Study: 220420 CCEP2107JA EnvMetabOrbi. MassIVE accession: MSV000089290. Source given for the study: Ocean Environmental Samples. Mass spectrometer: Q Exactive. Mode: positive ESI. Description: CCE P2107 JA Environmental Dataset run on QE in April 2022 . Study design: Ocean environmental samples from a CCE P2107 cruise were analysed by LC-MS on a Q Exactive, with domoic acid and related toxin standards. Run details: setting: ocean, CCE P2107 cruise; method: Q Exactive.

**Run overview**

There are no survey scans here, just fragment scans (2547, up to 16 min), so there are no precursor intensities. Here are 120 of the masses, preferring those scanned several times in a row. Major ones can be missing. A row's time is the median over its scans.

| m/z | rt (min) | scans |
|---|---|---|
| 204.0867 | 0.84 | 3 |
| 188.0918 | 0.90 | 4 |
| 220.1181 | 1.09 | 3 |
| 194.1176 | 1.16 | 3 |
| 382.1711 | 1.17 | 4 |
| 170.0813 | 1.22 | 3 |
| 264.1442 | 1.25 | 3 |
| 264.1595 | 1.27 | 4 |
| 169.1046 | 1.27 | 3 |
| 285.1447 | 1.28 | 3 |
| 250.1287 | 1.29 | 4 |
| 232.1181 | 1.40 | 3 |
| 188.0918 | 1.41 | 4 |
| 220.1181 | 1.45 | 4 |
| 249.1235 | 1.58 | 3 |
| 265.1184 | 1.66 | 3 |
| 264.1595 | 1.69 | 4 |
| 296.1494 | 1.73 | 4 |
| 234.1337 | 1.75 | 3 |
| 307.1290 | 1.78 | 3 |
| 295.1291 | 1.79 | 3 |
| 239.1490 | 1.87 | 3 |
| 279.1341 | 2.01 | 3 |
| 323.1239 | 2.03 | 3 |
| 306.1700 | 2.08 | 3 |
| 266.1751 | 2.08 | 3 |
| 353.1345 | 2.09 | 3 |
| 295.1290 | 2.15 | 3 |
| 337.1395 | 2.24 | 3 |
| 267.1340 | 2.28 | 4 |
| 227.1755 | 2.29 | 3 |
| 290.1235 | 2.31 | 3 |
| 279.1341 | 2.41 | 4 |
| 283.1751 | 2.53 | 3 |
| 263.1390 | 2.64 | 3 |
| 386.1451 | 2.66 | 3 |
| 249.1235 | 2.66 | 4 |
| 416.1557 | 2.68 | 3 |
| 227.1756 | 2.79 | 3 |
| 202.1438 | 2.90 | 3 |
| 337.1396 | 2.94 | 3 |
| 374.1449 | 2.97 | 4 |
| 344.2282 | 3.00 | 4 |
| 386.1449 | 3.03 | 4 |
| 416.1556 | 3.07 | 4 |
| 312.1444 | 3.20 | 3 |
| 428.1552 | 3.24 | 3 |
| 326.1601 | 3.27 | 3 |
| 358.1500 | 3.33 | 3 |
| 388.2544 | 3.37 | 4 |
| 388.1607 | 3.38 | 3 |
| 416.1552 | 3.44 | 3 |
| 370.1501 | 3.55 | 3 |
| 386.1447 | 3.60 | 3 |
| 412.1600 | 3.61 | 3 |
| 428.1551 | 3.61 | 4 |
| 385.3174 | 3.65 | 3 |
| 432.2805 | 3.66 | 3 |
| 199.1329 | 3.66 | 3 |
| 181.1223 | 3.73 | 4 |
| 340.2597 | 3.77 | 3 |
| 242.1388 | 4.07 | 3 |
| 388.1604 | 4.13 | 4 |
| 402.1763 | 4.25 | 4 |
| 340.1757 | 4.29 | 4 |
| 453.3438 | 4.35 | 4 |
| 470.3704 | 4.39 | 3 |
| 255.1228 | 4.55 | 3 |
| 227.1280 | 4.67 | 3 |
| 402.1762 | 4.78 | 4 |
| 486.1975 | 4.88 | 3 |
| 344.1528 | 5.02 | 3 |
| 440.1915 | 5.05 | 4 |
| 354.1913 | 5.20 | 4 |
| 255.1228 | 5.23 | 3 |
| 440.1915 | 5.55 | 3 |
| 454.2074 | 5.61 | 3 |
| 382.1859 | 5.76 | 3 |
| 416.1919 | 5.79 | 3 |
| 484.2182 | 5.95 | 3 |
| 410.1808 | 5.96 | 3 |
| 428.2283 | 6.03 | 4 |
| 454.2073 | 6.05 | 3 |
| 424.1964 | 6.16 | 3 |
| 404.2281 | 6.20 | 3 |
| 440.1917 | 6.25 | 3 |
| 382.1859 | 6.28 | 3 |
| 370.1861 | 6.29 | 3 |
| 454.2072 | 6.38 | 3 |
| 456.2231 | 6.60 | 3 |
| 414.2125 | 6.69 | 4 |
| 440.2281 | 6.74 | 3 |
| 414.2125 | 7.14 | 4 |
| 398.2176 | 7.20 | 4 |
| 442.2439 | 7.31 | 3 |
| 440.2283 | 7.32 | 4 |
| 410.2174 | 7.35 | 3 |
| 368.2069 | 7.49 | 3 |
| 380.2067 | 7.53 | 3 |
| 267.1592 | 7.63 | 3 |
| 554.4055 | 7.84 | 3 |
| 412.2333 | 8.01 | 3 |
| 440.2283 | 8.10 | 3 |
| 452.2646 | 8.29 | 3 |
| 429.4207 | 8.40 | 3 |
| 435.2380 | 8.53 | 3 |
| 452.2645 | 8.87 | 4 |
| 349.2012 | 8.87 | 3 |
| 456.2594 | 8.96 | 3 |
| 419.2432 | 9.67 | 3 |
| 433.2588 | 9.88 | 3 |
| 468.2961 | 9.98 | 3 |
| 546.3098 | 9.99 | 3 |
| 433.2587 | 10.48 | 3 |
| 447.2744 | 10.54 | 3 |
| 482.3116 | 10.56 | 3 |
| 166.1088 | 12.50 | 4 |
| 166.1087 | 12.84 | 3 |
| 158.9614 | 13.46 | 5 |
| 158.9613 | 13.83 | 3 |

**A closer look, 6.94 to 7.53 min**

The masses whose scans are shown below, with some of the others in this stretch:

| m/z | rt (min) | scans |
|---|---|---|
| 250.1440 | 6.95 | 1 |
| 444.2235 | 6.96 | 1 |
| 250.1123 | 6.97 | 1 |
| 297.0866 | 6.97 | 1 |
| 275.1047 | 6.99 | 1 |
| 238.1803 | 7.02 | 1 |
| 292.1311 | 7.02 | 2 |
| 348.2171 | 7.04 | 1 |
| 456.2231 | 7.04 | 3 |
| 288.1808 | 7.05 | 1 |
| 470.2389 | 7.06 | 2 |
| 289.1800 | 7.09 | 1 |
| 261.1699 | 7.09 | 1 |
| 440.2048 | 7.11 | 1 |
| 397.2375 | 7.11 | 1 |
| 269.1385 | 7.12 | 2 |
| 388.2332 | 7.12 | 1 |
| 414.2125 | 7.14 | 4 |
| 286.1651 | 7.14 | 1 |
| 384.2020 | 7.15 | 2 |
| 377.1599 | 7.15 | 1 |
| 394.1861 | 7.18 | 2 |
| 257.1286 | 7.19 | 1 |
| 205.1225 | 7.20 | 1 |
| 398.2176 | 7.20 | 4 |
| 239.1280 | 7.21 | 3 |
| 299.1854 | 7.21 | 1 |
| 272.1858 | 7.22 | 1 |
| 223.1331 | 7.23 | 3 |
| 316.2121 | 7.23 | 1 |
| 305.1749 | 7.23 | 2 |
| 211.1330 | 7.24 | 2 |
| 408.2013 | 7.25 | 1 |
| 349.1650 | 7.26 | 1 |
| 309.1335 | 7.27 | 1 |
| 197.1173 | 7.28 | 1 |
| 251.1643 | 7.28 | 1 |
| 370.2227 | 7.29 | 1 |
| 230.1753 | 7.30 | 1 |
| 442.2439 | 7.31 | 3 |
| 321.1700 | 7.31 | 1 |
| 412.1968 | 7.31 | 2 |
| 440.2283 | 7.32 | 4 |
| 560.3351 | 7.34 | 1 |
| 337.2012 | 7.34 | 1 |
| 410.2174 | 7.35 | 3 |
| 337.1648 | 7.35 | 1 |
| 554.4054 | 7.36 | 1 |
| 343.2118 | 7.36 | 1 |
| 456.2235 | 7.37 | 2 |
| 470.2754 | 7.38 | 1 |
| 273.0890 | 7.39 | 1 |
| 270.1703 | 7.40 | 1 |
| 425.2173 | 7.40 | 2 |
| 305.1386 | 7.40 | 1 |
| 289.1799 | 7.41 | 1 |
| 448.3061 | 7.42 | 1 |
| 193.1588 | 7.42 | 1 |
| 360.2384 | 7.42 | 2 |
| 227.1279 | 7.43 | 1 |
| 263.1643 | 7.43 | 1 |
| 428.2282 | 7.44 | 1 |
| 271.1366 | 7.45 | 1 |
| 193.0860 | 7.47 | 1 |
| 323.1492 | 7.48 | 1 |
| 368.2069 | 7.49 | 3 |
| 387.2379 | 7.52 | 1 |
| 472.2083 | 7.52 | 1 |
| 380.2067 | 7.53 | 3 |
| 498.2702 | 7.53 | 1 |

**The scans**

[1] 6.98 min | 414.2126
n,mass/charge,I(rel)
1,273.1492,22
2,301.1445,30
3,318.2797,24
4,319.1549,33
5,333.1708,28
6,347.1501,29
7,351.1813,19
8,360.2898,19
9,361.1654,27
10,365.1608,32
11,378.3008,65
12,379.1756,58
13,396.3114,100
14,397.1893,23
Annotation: C20H32NO8+; most likely C20H28O8 as [M+NH4]+. No structure assigned.
Peak formulas, by exact mass:
273.1492 = C17H21O3+
301.1445 = C18H21O4+
319.1549 = C18H23O5+
333.1708 = C19H25O5+
347.1501 = C19H23O6+
351.1813 = C19H27O6+
361.1654 = C20H25O6+
365.1608 = C19H25O7+
379.1756 = C20H27O7+

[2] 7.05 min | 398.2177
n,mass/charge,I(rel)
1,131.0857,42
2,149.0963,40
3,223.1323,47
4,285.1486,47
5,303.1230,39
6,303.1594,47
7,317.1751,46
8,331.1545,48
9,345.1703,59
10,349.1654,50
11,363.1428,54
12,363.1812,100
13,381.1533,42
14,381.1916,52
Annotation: C20H32NO7+; most likely C20H28O7 as [M+NH4]+. No structure assigned.
Peak formulas, by exact mass:
223.1323 = C13H19O3+
285.1486 = C18H21O3+
303.1230 = C17H19O5+
303.1594 = C18H23O4+
317.1751 = C19H25O4+
331.1545 = C19H23O5+
345.1703 = C20H25O5+
349.1654 = C19H25O6+
363.1812 = C20H27O6+
381.1916 = C20H29O7+

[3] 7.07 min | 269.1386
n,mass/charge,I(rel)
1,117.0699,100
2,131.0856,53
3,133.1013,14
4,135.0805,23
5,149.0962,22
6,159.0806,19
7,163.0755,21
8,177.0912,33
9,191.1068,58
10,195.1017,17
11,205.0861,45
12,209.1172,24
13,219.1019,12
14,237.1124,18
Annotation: Ion formula C14H21O5+; adduct and structure open.
Peak formulas, by exact mass:
117.0699 = C9H9+
135.0805 = C9H11O+
159.0806 = C11H11O+
163.0755 = C10H11O2+
177.0912 = C11H13O2+
191.1068 = C12H15O2+
195.1017 = C11H15O3+
205.0861 = C12H13O3+
209.1172 = C12H17O3+
219.1019 = C13H15O3+
237.1124 = C13H17O4+

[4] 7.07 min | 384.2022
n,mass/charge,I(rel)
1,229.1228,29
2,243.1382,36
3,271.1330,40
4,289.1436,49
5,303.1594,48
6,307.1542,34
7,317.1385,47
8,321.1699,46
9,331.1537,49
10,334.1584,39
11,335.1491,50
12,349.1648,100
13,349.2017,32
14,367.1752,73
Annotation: C19H30NO7+; most likely C19H26O7 as [M+NH4]+. No structure assigned.
Peak formulas, by exact mass:
243.1382 = C16H19O2+
271.1330 = C17H19O3+
289.1436 = C17H21O4+
303.1594 = C18H23O4+
307.1542 = C17H23O5+
317.1385 = C18H21O5+
321.1699 = C18H25O5+
331.1537 = C19H23O5+
335.1491 = C18H23O6+
349.1648 = C19H25O6+
367.1752 = C19H27O7+

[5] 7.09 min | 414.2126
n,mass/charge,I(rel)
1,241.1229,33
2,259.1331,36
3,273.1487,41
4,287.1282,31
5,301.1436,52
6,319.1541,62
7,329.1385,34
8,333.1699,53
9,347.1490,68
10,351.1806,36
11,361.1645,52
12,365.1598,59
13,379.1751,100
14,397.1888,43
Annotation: C20H32NO8+; most likely C20H28O8 as [M+NH4]+. No structure assigned.
Peak formulas, by exact mass:
273.1487 = C17H21O3+
287.1282 = C17H19O4+
301.1436 = C18H21O4+
319.1541 = C18H23O5+
329.1385 = C19H21O5+
333.1699 = C19H25O5+
347.1490 = C19H23O6+
351.1806 = C19H27O6+
361.1645 = C20H25O6+
365.1598 = C19H25O7+
379.1751 = C20H27O7+

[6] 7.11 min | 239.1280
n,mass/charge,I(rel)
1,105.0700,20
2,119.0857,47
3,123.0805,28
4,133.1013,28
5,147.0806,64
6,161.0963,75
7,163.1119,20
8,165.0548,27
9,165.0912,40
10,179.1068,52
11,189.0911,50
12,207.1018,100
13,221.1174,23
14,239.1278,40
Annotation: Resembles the [M+H]+ spectrum of Methyl jasmonate (CCC=CCC1C(=O)CCC1CC(=O)OC, m/z 225.1485); the precursor differs by +O -H2. So [M+H]+ of C13H18O4. Suggests CH2 oxidized to a carbonyl. The scaffold is a hypothesis.
Peak formulas, by exact mass:
105.0700 = C8H9+
119.0857 = C9H11+
123.0805 = C8H11O+
147.0806 = C10H11O+
161.0963 = C11H13O+
163.1119 = C11H15O+
165.0548 = C9H9O3+
165.0912 = C10H13O2+
179.1068 = C11H15O2+
189.0911 = C12H13O2+
207.1018 = C12H15O3+
221.1174 = C13H17O3+
239.1278 = precursor

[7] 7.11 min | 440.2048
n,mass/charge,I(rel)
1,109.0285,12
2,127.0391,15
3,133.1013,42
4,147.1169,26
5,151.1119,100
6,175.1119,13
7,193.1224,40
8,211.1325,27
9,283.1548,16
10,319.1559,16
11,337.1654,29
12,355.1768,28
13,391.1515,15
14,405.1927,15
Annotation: Fragments with one fitting formula: 151.1119 C10H15O+, 147.1169 C11H15+, 127.0391 C6H7O3+, 109.0285 C6H5O2+. No confident formula. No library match.

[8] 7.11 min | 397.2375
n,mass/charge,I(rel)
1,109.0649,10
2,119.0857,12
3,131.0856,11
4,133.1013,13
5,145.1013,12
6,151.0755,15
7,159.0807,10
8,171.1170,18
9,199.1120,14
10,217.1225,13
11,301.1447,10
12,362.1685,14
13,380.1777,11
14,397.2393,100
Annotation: C25H33O4+; most likely C25H32O4 as [M+H]+. No structure assigned.
Peak formulas, by exact mass:
109.0649 = C7H9O+
119.0857 = C9H11+
151.0755 = C9H11O2+
159.0807 = C11H11O+
171.1170 = C13H15+
199.1120 = C14H15O+
217.1225 = C14H17O2+
301.1447 = C18H21O4+
397.2393 = precursor

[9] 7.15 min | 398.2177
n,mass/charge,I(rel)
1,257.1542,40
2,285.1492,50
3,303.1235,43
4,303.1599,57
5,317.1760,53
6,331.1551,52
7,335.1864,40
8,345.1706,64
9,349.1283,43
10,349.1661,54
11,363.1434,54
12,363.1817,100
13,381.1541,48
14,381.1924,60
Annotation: C20H32NO7+; most likely C20H28O7 as [M+NH4]+. No structure assigned.
Peak formulas, by exact mass:
257.1542 = C17H21O2+
285.1492 = C18H21O3+
303.1235 = C17H19O5+
303.1599 = C18H23O4+
317.1760 = C19H25O4+
331.1551 = C19H23O5+
335.1864 = C19H27O5+
345.1706 = C20H25O5+

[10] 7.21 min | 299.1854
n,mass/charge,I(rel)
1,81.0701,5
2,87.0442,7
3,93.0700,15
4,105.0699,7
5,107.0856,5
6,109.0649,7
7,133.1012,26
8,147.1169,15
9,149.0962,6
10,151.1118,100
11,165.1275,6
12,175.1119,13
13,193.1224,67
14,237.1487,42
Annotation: [M+H]+ of C16H26O5; a weak lead is CCC=CCC1C(=O)CCC1CC(=O)OCCOCCO or something close to it.
Peak formulas, by exact mass:
81.0701 = C6H9+
87.0442 = C4H7O2+
93.0700 = C7H9+
105.0699 = C8H9+
107.0856 = C8H11+
109.0649 = C7H9O+
147.1169 = C11H15+
151.1118 = C10H15O+
165.1275 = C11H17O+
193.1224 = C12H17O2+
237.1487 = C14H21O3+
Possible structures for C16H26O5 [M+H]+ (probability):
CCC=CCC1C(=O)CCC1CC(=O)OCCOCCO: 0.44
not listed: 0.56

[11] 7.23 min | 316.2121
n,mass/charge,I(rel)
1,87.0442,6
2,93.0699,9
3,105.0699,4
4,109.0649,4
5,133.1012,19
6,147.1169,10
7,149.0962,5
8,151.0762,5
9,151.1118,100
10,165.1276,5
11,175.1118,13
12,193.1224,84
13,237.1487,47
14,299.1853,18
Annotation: Elutes with scan 10, and together they fit one molecule, C16H26O5, as [M+H]+ there and [M+NH4]+ here. [M+NH4]+ of C16H26O5; a weak lead is CCC=CCC1C(=O)CCC1CC(=O)OCCOCCO or something close to it.
Peak formulas, by exact mass:
87.0442 = C4H7O2+
93.0699 = C7H9+
109.0649 = C7H9O+
147.1169 = C11H15+
151.0762 = C9H11O2+
151.1118 = C10H15O+
165.1276 = C11H17O+
237.1487 = C14H21O3+
299.1853 = C16H27O5+
Possible structures for C16H26O5 [M+NH4]+ (probability):
CCC=CCC1C(=O)CCC1CC(=O)OCCOCCO: 0.17
not listed: 0.83

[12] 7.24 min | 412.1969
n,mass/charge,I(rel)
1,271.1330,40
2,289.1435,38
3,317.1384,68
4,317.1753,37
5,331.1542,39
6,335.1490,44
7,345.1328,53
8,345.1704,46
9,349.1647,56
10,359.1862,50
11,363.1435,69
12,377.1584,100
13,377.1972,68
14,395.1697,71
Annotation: C20H30NO8+; most likely C20H26O8 as [M+NH4]+. No structure assigned.
Peak formulas, by exact mass:
271.1330 = C17H19O3+
289.1435 = C17H21O4+
317.1384 = C18H21O5+
317.1753 = C19H25O4+
331.1542 = C19H23O5+
335.1490 = C18H23O6+
345.1328 = C19H21O6+
349.1647 = C19H25O6+
363.1435 = C19H23O7+
395.1697 = C20H27O8+

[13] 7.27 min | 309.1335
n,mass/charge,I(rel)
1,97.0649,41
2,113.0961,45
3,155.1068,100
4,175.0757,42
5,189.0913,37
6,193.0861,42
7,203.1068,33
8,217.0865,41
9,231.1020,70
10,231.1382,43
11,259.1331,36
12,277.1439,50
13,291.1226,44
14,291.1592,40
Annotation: C16H21O6+; most likely C16H20O6 as [M+H]+. No structure assigned.
Peak formulas, by exact mass:
97.0649 = C6H9O+
113.0961 = C7H13O+
155.1068 = C9H15O2+
175.0757 = C11H11O2+
189.0913 = C12H13O2+
193.0861 = C11H13O3+
203.1068 = C13H15O2+
217.0865 = C13H13O3+
231.1020 = C14H15O3+
231.1382 = C15H19O2+
291.1226 = C16H19O5+

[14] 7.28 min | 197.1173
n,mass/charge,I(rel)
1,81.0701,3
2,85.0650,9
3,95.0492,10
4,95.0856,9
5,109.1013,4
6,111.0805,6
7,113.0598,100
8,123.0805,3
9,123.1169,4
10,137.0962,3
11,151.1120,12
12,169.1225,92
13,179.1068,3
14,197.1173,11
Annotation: Ion formula C11H17O3+; adduct and structure open.
Peak formulas, by exact mass:
85.0650 = C5H9O+
95.0492 = C6H7O+
95.0856 = C7H11+
109.1013 = C8H13+
111.0805 = C7H11O+
113.0598 = C6H9O2+
123.1169 = C9H15+
151.1120 = C10H15O+
169.1225 = C10H17O2+
197.1173 = precursor

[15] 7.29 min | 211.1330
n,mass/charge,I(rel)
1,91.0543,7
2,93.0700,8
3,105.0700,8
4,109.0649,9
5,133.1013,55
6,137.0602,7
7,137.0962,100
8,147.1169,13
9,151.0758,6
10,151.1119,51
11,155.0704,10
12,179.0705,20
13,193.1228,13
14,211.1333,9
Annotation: Ion formula C12H19O3+; adduct and structure open.
Peak formulas, by exact mass:
91.0543 = C7H7+
93.0700 = C7H9+
105.0700 = C8H9+
109.0649 = C7H9O+
137.0602 = C8H9O2+
137.0962 = C9H13O+
147.1169 = C11H15+
151.0758 = C9H11O2+
151.1119 = C10H15O+
155.0704 = C8H11O3+
193.1228 = C12H17O2+
211.1333 = precursor

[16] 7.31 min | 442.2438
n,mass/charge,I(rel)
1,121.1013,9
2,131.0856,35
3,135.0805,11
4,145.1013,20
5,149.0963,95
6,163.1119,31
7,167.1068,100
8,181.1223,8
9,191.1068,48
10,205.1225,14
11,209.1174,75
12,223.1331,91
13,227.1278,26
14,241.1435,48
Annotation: C22H36NO8+; most likely C22H32O8 as [M+NH4]+. No structure assigned.
Peak formulas, by exact mass:
121.1013 = C9H13+
135.0805 = C9H11O+
163.1119 = C11H15O+
167.1068 = C10H15O2+
181.1223 = C11H17O2+
191.1068 = C12H15O2+
205.1225 = C13H17O2+
209.1174 = C12H17O3+
223.1331 = C13H19O3+
227.1278 = C12H19O4+
241.1435 = C13H21O4+

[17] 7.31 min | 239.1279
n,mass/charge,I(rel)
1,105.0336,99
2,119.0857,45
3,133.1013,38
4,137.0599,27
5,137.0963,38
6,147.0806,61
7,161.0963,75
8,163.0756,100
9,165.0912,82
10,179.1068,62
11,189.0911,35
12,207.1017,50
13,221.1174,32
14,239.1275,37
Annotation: C13H19O4+; most likely C13H18O4 as [M+H]+. No structure assigned. Likely class: Benzene and substituted derivatives.
Peak formulas, by exact mass:
105.0336 = C7H5O+
119.0857 = C9H11+
137.0599 = C8H9O2+
137.0963 = C9H13O+
147.0806 = C10H11O+
161.0963 = C11H13O+
163.0756 = C10H11O2+
165.0912 = C10H13O2+
179.1068 = C11H15O2+
189.0911 = C12H13O2+
207.1017 = C12H15O3+
221.1174 = C13H17O3+
239.1275 = precursor

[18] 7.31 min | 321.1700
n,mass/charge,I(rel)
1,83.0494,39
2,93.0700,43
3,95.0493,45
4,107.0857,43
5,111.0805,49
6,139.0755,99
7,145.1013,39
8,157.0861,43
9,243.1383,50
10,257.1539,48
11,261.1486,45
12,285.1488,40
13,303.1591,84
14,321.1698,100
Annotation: Ion formula C18H25O5+; adduct and structure open.
Peak formulas, by exact mass:
83.0494 = C5H7O+
93.0700 = C7H9+
95.0493 = C6H7O+
107.0857 = C8H11+
111.0805 = C7H11O+
139.0755 = C8H11O2+
157.0861 = C8H13O3+
243.1383 = C16H19O2+
257.1539 = C17H21O2+
261.1486 = C16H21O3+
285.1488 = C18H21O3+
303.1591 = C18H23O4+
321.1698 = precursor

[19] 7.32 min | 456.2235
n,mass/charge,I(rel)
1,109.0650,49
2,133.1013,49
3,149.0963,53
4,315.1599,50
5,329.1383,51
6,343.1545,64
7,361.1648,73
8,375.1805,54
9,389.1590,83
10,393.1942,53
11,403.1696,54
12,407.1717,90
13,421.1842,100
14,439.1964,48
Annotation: C22H34NO9+; most likely C22H30O9 as [M+NH4]+. No structure assigned.
Peak formulas, by exact mass:
109.0650 = C7H9O+
315.1599 = C19H23O4+
329.1383 = C19H21O5+
343.1545 = C20H23O5+
361.1648 = C20H25O6+
375.1805 = C21H27O6+
389.1590 = C21H25O7+
439.1964 = C22H31O9+

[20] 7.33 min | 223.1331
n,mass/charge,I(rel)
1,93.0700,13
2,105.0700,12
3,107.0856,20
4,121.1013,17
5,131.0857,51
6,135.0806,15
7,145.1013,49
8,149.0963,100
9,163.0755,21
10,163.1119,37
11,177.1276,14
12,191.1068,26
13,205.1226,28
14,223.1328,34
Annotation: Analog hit: Methyl jasmonate | CCC=CCC1C(=O)CCC1CC(=O)OC | [M+H]+ | delta -2.0157 | -H2. So [M+H]+ of C13H18O3. Most simply two fewer hydrogens (one more ring or double bond), position undetermined. The scaffold is a hypothesis.
Peak formulas, by exact mass:
93.0700 = C7H9+
105.0700 = C8H9+
107.0856 = C8H11+
121.1013 = C9H13+
163.0755 = C10H11O2+
163.1119 = C11H15O+
191.1068 = C12H15O2+
205.1226 = C13H17O2+
223.1328 = precursor

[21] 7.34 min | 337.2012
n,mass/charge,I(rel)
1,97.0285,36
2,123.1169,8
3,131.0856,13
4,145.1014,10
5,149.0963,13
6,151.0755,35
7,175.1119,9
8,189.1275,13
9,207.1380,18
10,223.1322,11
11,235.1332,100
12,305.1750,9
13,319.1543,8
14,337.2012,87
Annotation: Ion formula C19H29O5+; adduct and structure open.
Peak formulas, by exact mass:
97.0285 = C5H5O2+
123.1169 = C9H15+
151.0755 = C9H11O2+
175.1119 = C12H15O+
189.1275 = C13H17O+
207.1380 = C13H19O2+
223.1322 = C13H19O3+
235.1332 = C14H19O3+
305.1750 = C18H25O4+
337.2012 = precursor

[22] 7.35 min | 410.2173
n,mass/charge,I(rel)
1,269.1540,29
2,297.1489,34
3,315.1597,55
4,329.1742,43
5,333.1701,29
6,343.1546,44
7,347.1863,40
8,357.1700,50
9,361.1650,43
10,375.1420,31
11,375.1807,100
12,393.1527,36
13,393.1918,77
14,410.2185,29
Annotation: C21H32NO7+; most likely C21H28O7 as [M+NH4]+. No structure assigned.
Peak formulas, by exact mass:
269.1540 = C18H21O2+
297.1489 = C19H21O3+
315.1597 = C19H23O4+
329.1742 = C20H25O4+
333.1701 = C19H25O5+
343.1546 = C20H23O5+
347.1863 = C20H27O5+
357.1700 = C21H25O5+
361.1650 = C20H25O6+
375.1807 = C21H27O6+
393.1918 = C21H29O7+
410.2185 = precursor

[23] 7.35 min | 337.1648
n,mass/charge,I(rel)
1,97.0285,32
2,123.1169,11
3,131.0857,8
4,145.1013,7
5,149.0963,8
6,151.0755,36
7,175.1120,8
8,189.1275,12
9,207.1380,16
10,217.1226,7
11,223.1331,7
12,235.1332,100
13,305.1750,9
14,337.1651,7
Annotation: Ion formula C18H25O6+; adduct and structure open.
Peak formulas, by exact mass:
97.0285 = C5H5O2+
123.1169 = C9H15+
151.0755 = C9H11O2+
175.1120 = C12H15O+
189.1275 = C13H17O+
207.1380 = C13H19O2+
217.1226 = C14H17O2+
223.1331 = C13H19O3+
235.1332 = C14H19O3+
337.1651 = precursor

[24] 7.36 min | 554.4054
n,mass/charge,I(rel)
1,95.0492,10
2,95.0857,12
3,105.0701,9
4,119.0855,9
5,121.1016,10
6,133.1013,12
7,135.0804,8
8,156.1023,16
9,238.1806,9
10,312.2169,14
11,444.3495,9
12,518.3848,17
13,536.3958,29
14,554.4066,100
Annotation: Tentative composition C31H56NO7+.
Peak formulas, by exact mass:
95.0492 = C6H7O+
95.0857 = C7H11+
105.0701 = C8H9+
119.0855 = C9H11+
121.1016 = C9H13+
135.0804 = C9H11O+
156.1023 = C8H14NO2+
238.1806 = C14H24NO2+
312.2169 = C17H30NO4+
518.3848 = C31H52NO5+
536.3958 = C31H54NO6+
554.4066 = precursor

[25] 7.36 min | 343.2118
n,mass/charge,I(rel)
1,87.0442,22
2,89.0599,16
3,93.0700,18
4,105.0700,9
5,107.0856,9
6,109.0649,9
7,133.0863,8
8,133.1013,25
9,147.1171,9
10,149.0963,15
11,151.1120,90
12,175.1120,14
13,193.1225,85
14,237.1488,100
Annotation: C18H31O6+; most likely C18H30O6 as [M+H]+. No structure assigned.
Peak formulas, by exact mass:
87.0442 = C4H7O2+
89.0599 = C4H9O2+
93.0700 = C7H9+
105.0700 = C8H9+
107.0856 = C8H11+
109.0649 = C7H9O+
147.1171 = C11H15+
151.1120 = C10H15O+
175.1120 = C12H15O+
193.1225 = C12H17O2+
237.1488 = C14H21O3+
Possible structures for C18H30O6 [M+H]+ (probability):
CCC=CCC1C(=O)CCC1CC(=O)OCCOCCOCCO (in silico): 0.10
not listed: 0.90

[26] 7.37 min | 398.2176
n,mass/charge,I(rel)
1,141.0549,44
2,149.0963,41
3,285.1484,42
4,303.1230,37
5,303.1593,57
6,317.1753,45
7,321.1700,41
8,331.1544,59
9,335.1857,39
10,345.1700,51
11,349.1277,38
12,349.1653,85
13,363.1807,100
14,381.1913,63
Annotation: C20H32NO7+; most likely C20H28O7 as [M+NH4]+. No structure assigned.
Peak formulas, by exact mass:
141.0549 = C7H9O3+
285.1484 = C18H21O3+
303.1230 = C17H19O5+
303.1593 = C18H23O4+
317.1753 = C19H25O4+
321.1700 = C18H25O5+
331.1544 = C19H23O5+
335.1857 = C19H27O5+
345.1700 = C20H25O5+
349.1653 = C19H25O6+
363.1807 = C20H27O6+
381.1913 = C20H29O7+

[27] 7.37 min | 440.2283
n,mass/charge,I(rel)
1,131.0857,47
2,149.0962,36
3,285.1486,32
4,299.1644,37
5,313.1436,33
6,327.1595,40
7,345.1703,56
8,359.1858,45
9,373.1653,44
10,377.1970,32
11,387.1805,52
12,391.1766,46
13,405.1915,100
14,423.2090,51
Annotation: C22H34NO8+; most likely C22H30O8 as [M+NH4]+. No structure assigned.
Peak formulas, by exact mass:
299.1644 = C19H23O3+
313.1436 = C19H21O4+
327.1595 = C20H23O4+
345.1703 = C20H25O5+
359.1858 = C21H27O5+
373.1653 = C21H25O6+
377.1970 = C21H29O6+
387.1805 = C22H27O6+
391.1766 = C21H27O7+
405.1915 = C22H29O7+

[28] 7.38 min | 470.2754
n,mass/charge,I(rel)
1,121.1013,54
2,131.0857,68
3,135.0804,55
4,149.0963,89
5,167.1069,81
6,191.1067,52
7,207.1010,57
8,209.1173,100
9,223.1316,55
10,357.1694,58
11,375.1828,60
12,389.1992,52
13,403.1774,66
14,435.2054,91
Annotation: Tentative composition C24H40NO8+.
Peak formulas, by exact mass:
121.1013 = C9H13+
135.0804 = C9H11O+
167.1069 = C10H15O2+
191.1067 = C12H15O2+
207.1010 = C12H15O3+
209.1173 = C12H17O3+
357.1694 = C21H25O5+

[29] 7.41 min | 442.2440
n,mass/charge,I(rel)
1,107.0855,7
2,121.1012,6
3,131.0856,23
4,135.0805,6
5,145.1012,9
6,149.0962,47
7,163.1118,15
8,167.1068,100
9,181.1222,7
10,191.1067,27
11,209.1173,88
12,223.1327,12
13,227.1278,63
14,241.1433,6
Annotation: C22H36NO8+; most likely C22H32O8 as [M+NH4]+. No structure assigned.
Peak formulas, by exact mass:
107.0855 = C8H11+
121.1012 = C9H13+
135.0805 = C9H11O+
163.1118 = C11H15O+
167.1068 = C10H15O2+
181.1222 = C11H17O2+
191.1067 = C12H15O2+
209.1173 = C12H17O3+
223.1327 = C13H19O3+
227.1278 = C12H19O4+
241.1433 = C13H21O4+

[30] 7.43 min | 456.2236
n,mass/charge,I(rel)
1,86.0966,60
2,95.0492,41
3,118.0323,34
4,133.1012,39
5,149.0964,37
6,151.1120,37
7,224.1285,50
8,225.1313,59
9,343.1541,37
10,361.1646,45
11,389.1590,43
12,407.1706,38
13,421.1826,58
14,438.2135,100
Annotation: Ion formula C22H34NO9+; adduct and structure open.
Peak formulas, by exact mass:
95.0492 = C6H7O+
151.1120 = C10H15O+
224.1285 = C12H18NO3+
343.1541 = C20H23O5+
361.1646 = C20H25O6+
389.1590 = C21H25O7+
407.1706 = C21H27O8+
438.2135 = C22H32NO8+

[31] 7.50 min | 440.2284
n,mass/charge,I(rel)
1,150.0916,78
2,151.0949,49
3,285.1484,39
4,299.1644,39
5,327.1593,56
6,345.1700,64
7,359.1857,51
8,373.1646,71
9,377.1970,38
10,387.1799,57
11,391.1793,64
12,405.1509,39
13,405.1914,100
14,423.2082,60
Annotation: Ion formula C22H34NO8+; adduct and structure open.
Peak formulas, by exact mass:
150.0916 = C9H12NO+
299.1644 = C19H23O3+
327.1593 = C20H23O4+
345.1700 = C20H25O5+
359.1857 = C21H27O5+
373.1646 = C21H25O6+
377.1970 = C21H29O6+
387.1799 = C22H27O6+
405.1914 = C22H29O7+

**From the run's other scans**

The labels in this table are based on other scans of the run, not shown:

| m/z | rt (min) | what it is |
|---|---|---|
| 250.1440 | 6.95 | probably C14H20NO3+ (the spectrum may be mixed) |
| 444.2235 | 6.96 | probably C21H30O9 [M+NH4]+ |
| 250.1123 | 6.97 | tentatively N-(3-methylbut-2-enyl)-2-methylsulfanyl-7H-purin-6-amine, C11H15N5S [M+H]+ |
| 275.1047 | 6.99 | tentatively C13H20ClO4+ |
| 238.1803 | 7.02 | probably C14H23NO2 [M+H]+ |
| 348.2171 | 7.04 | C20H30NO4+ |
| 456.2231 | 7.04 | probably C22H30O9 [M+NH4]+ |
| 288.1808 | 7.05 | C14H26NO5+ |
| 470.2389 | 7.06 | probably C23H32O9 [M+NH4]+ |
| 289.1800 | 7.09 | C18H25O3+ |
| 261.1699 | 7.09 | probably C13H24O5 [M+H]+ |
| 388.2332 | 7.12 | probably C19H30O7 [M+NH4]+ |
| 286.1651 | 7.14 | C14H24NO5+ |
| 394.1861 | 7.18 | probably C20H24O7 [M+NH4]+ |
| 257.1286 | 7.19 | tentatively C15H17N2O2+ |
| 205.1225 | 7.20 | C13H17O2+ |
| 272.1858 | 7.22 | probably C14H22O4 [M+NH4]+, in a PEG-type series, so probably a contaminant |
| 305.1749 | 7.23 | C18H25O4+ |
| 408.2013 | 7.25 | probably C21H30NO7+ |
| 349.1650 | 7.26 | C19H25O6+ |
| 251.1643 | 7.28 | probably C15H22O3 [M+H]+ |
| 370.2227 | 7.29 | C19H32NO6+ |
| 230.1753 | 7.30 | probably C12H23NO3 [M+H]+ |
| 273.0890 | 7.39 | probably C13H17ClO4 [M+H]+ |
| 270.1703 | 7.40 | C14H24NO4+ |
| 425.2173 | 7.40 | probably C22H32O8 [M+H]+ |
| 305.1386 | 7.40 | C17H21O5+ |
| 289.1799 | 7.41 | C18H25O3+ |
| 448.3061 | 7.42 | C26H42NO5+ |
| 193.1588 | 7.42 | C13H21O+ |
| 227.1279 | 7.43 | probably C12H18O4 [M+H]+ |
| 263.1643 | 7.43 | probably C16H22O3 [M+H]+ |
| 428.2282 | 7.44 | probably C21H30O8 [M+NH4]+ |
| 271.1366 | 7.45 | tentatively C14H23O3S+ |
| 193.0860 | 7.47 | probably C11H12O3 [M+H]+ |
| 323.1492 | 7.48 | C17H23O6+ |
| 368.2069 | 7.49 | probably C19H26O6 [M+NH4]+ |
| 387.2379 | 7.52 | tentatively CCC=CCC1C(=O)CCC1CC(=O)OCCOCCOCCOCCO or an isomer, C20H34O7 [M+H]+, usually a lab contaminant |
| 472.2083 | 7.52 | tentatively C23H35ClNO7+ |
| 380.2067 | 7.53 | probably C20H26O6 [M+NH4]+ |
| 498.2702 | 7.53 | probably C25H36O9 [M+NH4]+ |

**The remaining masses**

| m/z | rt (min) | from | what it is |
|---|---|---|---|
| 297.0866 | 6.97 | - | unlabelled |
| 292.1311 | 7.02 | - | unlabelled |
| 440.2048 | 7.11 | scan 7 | unlabelled |
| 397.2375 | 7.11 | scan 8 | probably C25H32O4 [M+H]+ |
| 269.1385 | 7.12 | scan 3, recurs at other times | C14H21O5+ (perhaps background, or a peak's tail) |
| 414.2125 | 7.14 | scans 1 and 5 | probably C20H28O8 [M+NH4]+ |
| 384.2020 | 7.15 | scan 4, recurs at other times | probably C19H26O7 [M+NH4]+ (perhaps background, or a peak's tail) |
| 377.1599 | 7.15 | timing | probably [M+H]+ of the molecule that gives 394.1861 (C20H24O7) |
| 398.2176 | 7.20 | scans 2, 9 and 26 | probably C20H28O7 [M+NH4]+ |
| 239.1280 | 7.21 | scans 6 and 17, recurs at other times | probably C13H18O4 [M+H]+ (perhaps background, or a peak's tail) |
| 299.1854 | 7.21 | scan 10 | tentatively CCC=CCC1C(=O)CCC1CC(=O)OCCOCCO or an isomer, C16H26O5 [M+H]+ |
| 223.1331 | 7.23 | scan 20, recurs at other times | probably C13H18O3 [M+H]+ (perhaps background, or a peak's tail) |
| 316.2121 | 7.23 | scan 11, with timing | probably [M+NH4]+ of the molecule that gives 299.1854 (tentatively CCC=CCC1C(=O)CCC1CC(=O)OCCOCCO or an isomer) |
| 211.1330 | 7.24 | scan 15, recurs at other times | C12H19O3+ (perhaps background, or a peak's tail) |
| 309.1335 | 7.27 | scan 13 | probably C16H20O6 [M+H]+ |
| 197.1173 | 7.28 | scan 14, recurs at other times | C11H17O3+ (perhaps background, or a peak's tail) |
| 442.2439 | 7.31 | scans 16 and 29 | probably C22H32O8 [M+NH4]+ |
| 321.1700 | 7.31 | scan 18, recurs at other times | C18H25O5+ (perhaps background, or a peak's tail) |
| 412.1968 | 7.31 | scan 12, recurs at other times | probably C20H26O8 [M+NH4]+ (perhaps background, or a peak's tail) |
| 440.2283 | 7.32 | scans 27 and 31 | probably C22H30O8 [M+NH4]+ |
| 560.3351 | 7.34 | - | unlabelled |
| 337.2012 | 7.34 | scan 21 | C19H29O5+ |
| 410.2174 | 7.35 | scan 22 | probably C21H28O7 [M+NH4]+ |
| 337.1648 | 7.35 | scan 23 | C18H25O6+ |
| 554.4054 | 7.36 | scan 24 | tentatively C31H56NO7+ |
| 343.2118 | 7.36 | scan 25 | probably C18H30O6 [M+H]+ |
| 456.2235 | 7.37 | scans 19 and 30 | probably C22H30O9 [M+NH4]+ |
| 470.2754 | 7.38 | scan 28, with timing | probably [2M+NH4]+ of the molecule that gives 227.1279 (C12H18O4) |
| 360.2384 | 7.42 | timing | probably [M+NH4]+ of the molecule that gives 343.2118 (C18H30O6) |

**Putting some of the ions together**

- At 7.18 min, 2 masses probably come from one molecule, C20H24O7: 394.1861 [M+NH4]+ and 377.1599 [M+H]+.
- At 7.21 min, 2 masses probably come from one molecule, tentatively CCC=CCC1C(=O)CCC1CC(=O)OCCOCCO or an isomer (C16H26O5): 299.1854 [M+H]+ and 316.2121 [M+NH4]+.
- At 7.36 min, 2 masses probably come from one molecule, C18H30O6: 343.2118 [M+H]+ and 360.2384 [M+NH4]+.
- At 7.43 min, 2 masses probably come from one molecule, C12H18O4: 227.1279 [M+H]+ and 470.2754 [2M+NH4]+.